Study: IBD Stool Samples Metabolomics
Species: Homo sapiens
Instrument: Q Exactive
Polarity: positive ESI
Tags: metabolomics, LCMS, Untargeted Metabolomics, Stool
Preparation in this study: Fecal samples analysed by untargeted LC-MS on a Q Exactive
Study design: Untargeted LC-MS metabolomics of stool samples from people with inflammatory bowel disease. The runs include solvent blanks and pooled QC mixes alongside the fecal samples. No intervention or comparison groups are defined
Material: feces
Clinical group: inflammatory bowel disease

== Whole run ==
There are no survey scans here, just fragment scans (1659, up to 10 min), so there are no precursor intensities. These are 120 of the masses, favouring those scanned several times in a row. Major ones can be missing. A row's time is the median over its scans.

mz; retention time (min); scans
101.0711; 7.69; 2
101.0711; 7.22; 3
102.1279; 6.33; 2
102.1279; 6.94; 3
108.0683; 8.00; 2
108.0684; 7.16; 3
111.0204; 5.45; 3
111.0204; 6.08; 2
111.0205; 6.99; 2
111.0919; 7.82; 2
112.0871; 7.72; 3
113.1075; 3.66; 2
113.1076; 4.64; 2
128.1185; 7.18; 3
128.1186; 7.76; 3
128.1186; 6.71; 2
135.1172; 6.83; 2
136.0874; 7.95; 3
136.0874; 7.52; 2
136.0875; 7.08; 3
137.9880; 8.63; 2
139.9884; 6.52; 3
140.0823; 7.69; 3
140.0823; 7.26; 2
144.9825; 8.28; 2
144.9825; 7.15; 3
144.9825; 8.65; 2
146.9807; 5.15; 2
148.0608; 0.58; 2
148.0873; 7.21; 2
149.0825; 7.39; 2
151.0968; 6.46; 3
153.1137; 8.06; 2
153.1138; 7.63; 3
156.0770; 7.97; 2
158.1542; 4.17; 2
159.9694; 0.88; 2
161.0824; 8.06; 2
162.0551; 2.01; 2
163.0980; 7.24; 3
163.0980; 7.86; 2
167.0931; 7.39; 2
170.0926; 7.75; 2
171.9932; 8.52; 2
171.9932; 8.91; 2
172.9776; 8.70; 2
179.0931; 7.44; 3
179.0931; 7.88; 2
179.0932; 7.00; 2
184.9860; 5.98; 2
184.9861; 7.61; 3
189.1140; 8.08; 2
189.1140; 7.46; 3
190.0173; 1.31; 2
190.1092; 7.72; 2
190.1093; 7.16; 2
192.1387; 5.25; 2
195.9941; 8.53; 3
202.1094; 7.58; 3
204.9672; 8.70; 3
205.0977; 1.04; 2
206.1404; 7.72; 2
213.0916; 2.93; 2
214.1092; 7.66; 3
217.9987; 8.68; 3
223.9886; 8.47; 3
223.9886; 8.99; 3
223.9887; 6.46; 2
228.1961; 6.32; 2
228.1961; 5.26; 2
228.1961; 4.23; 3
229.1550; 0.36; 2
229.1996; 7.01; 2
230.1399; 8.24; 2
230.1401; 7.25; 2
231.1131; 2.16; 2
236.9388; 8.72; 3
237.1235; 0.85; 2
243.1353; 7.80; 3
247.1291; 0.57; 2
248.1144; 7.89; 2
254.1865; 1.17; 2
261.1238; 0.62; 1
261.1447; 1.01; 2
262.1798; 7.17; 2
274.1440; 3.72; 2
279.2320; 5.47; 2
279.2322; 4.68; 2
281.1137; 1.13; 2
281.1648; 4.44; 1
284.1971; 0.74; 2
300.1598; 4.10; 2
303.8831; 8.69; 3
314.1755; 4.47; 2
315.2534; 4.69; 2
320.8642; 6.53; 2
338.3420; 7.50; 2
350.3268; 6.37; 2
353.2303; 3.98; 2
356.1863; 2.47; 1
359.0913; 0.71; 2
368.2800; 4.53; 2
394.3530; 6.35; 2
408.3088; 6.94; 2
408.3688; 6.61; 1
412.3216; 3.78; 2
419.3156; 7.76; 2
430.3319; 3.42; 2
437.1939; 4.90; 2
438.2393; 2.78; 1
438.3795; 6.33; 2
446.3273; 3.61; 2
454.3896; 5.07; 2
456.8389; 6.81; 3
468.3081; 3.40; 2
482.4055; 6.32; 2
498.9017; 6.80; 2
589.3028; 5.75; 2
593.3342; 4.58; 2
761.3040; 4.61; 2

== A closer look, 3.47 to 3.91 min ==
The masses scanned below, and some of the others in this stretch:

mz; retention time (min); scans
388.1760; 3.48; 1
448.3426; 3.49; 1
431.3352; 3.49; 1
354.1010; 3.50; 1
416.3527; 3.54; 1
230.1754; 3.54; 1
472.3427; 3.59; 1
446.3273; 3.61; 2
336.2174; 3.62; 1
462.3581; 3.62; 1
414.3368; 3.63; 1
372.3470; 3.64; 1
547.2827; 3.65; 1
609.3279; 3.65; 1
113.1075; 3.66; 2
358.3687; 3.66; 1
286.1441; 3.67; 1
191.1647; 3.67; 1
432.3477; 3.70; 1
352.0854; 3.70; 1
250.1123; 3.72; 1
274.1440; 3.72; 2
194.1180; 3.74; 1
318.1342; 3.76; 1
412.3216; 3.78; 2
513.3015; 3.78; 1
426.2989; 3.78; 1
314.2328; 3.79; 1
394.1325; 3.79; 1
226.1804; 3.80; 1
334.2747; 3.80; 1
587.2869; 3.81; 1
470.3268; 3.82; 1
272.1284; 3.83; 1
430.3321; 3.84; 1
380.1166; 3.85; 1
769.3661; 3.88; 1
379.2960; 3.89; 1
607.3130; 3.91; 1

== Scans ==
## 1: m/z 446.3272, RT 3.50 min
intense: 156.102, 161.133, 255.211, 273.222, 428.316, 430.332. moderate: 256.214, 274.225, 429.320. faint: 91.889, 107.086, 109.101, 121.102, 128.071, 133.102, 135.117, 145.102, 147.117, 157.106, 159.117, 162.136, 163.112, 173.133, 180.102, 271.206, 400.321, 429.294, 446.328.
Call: Composition C27H44NO4+; not identified further. (p = 1.00).
Peak assignments: 128.071 C6H10NO2+; 147.117 C11H15+; 156.102 C8H14NO2+; 159.117 C12H15+; 161.133 C12H17+; 180.102 C10H14NO2+; 255.211 C19H27+ (C8H17NO4 lost); 273.222 C19H29O+ (C8H15NO3 lost); 428.316 C27H42NO3+ (H2O lost); 446.328 precursor

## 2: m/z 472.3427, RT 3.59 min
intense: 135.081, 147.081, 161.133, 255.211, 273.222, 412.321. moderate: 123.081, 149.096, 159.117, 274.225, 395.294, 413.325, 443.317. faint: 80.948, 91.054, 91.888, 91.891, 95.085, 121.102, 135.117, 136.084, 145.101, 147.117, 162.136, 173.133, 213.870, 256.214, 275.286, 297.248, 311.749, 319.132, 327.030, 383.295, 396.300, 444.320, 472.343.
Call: Composition C29H46NO4+; not identified further. (p = 0.95).
Peak assignments: 91.054 C7H7+; 95.085 C7H11+; 121.102 C9H13+; 123.081 C8H11O+; 135.081 C9H11O+; 135.117 C10H15+; 145.101 C11H13+; 147.081 C10H11O+; 147.117 C11H15+; 149.096 C10H13O+; 159.117 C12H15+; 161.133 C12H17+; 173.133 C13H17+; 255.211 C19H27+; 273.222 C19H29O+ (C10H17NO3 lost); 383.295 C26H39O2+ (C3H7NO2 lost); 395.294 C27H39O2+ (C2H7NO2 lost); 412.321 C27H42NO2+ (C2H4O2 lost); 443.317 C28H43O4+ (CH3N lost); 472.343 precursor

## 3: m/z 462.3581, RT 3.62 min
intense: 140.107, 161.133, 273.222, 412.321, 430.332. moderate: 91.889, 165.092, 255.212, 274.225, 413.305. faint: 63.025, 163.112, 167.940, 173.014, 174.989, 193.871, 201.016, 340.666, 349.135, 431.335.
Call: Likely formula C28H47NO4 ([M+H]+, ion C28H48NO4+). (p = 0.81).
Peak assignments: 140.107 C8H14NO+; 161.133 C12H17+; 163.112 C11H15O+; 165.092 C10H13O2+; 255.212 C19H27+; 273.222 C19H29O+ (C9H19NO3 lost); 412.321 C27H42NO2+; 413.305 C27H41O3+; 430.332 C27H44NO3+ (CH4O lost)

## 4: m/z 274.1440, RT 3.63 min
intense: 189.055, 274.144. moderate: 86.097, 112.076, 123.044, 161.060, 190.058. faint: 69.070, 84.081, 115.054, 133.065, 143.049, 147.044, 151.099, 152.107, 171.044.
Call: Composition C16H20NO3+; not identified further. (p = 1.00).
Peak assignments: 69.070 C5H9+; 84.081 C5H10N+ (C11H10O3 lost); 86.097 C5H12N+ (C11H8O3 lost); 112.076 C6H10NO+ (C10H10O2 lost); 123.044 C7H7O2+ (C9H13NO lost); 133.065 C9H9O+ (C7H11NO2 lost); 147.044 C9H7O2+ (C7H13NO lost); 152.107 C9H14NO+ (C7H6O2 lost); 161.060 C10H9O2+ (C6H11NO lost); 171.044 C11H7O2+ (C5H13NO lost); 189.055 C11H9O3+ (C5H11N lost); 274.144 precursor

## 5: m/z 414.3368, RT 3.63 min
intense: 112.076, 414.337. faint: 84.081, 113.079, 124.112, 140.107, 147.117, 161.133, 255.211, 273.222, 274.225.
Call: Composition C27H44NO2+; not identified further. (p = 1.00).
Peak assignments: 84.081 C5H10N+; 112.076 C6H10NO+; 124.112 C8H14N+; 161.133 C12H17+; 255.211 C19H27+ (C8H17NO2 lost); 273.222 C19H29O+ (C8H15NO lost); 414.337 precursor

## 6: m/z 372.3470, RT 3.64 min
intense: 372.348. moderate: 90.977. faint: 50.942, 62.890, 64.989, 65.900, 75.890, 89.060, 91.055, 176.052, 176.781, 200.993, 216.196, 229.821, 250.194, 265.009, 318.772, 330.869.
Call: Small ions: 91.055 C7H7+, 89.060 C4H9O2+. Often a marker: 91.055 (benzyl or tropylium), 89.060 (polyethylene glycol unit); isomers are possible. Formula: undetermined. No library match.

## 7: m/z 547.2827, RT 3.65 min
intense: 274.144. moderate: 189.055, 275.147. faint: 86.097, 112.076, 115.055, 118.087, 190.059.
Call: Composition C32H39N2O6+; not identified further. (p = 0.90).
Peak assignments: 86.097 C5H12N+; 189.055 C11H9O3+; 274.144 C16H20NO3+

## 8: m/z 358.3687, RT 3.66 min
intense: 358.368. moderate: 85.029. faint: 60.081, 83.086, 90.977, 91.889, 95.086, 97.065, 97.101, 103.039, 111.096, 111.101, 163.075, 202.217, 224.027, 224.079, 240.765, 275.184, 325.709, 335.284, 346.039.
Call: Small ions: 103.039 C4H7O3+, 97.101 C7H13+, 97.065 C6H9O+, 95.086 C7H11+, 85.029 C4H5O2+, 83.086 C6H11+, 60.081 C3H10N+. Often a marker: 85.029 (the acylcarnitine marker); isomers are possible. Tentative formulas, best first: C22H48NO2+, score 0.38. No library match.

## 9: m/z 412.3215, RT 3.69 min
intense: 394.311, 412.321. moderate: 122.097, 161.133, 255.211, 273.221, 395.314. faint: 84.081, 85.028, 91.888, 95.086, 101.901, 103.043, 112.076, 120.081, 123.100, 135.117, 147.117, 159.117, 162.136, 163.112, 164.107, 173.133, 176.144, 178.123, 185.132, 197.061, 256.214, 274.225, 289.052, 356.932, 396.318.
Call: Composition C27H42NO2+; not identified further. (p = 1.00).
Peak assignments: 112.076 C6H10NO+; 120.081 C8H10N+; 122.097 C8H12N+; 147.117 C11H15+; 161.133 C12H17+; 163.112 C11H15O+; 164.107 C10H14NO+; 178.123 C11H16NO+; 255.211 C19H27+ (C8H15NO2 lost); 273.221 C19H29O+ (C8H13NO lost); 394.311 C27H40NO+ (H2O lost); 412.321 precursor

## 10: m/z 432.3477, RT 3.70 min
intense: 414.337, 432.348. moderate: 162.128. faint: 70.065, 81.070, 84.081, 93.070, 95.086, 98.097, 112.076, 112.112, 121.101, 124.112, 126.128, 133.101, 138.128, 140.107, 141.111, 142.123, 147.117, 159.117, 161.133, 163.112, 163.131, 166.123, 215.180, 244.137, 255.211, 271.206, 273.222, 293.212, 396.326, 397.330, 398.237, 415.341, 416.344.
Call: Likely formula C27H45NO3 ([M+H]+, ion C27H46NO3+). (p = 0.96).
Peak assignments: 95.086 C7H11+; 98.097 C6H12N+; 112.076 C6H10NO+; 112.112 C7H14N+; 121.101 C9H13+; 140.107 C8H14NO+; 161.133 C12H17+; 162.128 C11H16N+; 255.211 C19H27+ (C8H19NO3 lost); 273.222 C19H29O+ (C8H17NO2 lost); 396.326 C27H42NO+ (2 H2O lost); 414.337 C27H44NO2+ (H2O lost); 432.348 precursor

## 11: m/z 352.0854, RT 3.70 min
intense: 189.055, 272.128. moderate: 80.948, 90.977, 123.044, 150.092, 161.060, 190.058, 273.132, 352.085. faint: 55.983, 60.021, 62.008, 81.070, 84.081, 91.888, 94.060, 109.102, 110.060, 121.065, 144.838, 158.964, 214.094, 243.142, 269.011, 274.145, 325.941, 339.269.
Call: Mass differences fit SO3 to 272.128. Small ions: 150.092 C9H12NO+, 123.044 C7H7O2+, 110.060 C6H8NO+, 84.081 C5H10N+. Tentative formulas, best first: C16H18NO6S+, score 0.23. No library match.

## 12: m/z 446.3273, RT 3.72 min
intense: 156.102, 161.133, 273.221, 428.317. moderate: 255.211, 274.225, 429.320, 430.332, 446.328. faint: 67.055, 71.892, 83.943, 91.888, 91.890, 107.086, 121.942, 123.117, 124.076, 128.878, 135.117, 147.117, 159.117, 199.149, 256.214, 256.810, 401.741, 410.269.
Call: Composition C27H44NO4+; not identified further. (p = 1.00).
Peak assignments: 107.086 C8H11+; 147.117 C11H15+; 156.102 C8H14NO2+; 159.117 C12H15+; 161.133 C12H17+; 255.211 C19H27+ (C8H17NO4 lost); 273.221 C19H29O+ (C8H15NO3 lost); 428.317 C27H42NO3+ (H2O lost); 446.328 precursor

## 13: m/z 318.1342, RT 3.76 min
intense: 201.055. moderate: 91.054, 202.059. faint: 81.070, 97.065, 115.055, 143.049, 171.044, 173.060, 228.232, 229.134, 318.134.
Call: Composition C17H20NO5+; not identified further. (p = 1.00).
Peak assignments: 91.054 C7H7+; 115.055 C9H7+; 143.049 C10H7O+ (C7H13NO4 lost); 171.044 C11H7O2+ (C6H13NO3 lost); 201.055 C12H9O3+ (C5H11NO2 lost); 318.134 precursor

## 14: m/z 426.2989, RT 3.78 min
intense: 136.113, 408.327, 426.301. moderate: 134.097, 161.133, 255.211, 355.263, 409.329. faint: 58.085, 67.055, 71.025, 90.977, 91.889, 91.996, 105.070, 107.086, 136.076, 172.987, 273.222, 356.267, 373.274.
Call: Small ions: 161.133 C12H17+, 136.113 C9H14N+, 136.076 C8H10NO+, 134.097 C9H12N+, 107.086 C8H11+, 105.070 C8H9+, 67.055 C5H7+. Often a marker: 136.076 (tyrosine immonium); isomers are possible. Formula: undetermined. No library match.

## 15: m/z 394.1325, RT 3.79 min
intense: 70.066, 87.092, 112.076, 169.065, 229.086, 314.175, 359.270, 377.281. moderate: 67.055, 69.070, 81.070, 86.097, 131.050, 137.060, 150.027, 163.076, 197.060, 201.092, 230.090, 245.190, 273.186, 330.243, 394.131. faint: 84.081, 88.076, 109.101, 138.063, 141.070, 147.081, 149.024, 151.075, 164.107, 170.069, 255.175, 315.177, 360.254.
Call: Mass differences fit SO3 to 314.175. Small ions: 164.107 C10H14NO+, 141.070 C11H9+, 137.060 C8H9O2+, 112.076 C6H10NO+, 109.101 C8H13+, 88.076 C4H10NO+, 87.092 C4H11N2+, 86.097 C5H12N+, 84.081 C5H10N+, 81.070 C6H9+, 70.066 C4H8N+, 69.070 C5H9+, 67.055 C5H7+. Often a marker: 70.066 (proline immonium); isomers are possible. Tentative formulas, best first: C19H24NO6S+, score 0.15. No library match.

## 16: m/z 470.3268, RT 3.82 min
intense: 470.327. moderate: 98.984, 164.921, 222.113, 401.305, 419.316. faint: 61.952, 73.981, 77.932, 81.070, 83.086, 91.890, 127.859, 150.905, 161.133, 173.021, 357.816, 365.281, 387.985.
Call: Small ions: 161.133 C12H17+, 83.086 C6H11+, 81.070 C6H9+. Formula: undetermined. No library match.

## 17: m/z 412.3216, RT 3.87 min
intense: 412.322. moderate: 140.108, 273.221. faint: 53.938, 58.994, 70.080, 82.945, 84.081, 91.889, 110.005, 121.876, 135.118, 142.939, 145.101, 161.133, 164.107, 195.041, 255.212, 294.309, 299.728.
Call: Composition C27H42NO2+; not identified further. (p = 0.95). Class: Steroids and steroid derivatives.
Peak assignments: 84.081 C5H10N+; 135.118 C10H15+; 140.108 C8H14NO+; 145.101 C11H13+; 161.133 C12H17+; 164.107 C10H14NO+; 255.212 C19H27+ (C8H15NO2 lost); 273.221 C19H29O+ (C8H13NO lost); 412.322 precursor

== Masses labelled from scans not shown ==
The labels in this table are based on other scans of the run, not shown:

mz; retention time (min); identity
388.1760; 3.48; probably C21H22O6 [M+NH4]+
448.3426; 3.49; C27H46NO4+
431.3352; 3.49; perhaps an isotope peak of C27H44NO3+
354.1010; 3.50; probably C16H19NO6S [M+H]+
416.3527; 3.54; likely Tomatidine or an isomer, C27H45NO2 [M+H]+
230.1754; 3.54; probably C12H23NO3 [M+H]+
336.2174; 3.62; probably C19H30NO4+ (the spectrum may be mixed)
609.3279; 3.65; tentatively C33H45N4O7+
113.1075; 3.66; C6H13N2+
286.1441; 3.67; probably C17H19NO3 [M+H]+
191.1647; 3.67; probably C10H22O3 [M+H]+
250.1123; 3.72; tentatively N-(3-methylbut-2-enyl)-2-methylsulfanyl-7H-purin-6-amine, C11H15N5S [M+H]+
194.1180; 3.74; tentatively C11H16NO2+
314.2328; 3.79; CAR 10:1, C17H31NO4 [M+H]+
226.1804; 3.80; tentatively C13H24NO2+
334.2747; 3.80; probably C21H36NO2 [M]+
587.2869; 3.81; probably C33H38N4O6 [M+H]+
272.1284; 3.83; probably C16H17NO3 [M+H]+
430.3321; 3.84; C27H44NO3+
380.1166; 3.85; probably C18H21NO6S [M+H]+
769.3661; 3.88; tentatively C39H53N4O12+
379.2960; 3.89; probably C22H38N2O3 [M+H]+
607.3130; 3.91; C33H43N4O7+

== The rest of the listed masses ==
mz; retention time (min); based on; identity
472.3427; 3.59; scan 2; C29H46NO4+
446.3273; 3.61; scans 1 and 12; C27H44NO4+
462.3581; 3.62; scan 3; probably C28H47NO4 [M+H]+
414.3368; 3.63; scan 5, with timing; probably [M+H-H2O]+ of the molecule that gives 432.3477 (C27H45NO3)
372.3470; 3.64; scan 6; unknown
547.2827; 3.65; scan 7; C32H39N2O6+
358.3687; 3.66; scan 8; unknown
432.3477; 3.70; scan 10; probably C27H45NO3 [M+H]+
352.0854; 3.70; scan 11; unknown
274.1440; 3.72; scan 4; C16H20NO3+
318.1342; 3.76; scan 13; C17H20NO5+
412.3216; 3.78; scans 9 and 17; C27H42NO2+
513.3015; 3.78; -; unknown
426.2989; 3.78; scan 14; unknown
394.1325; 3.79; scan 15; unknown
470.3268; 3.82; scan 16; unknown

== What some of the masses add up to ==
- At 3.70 min, 2 masses probably come from one molecule, C27H45NO3: 432.3477 [M+H]+ and 414.3368 [M+H-H2O]+.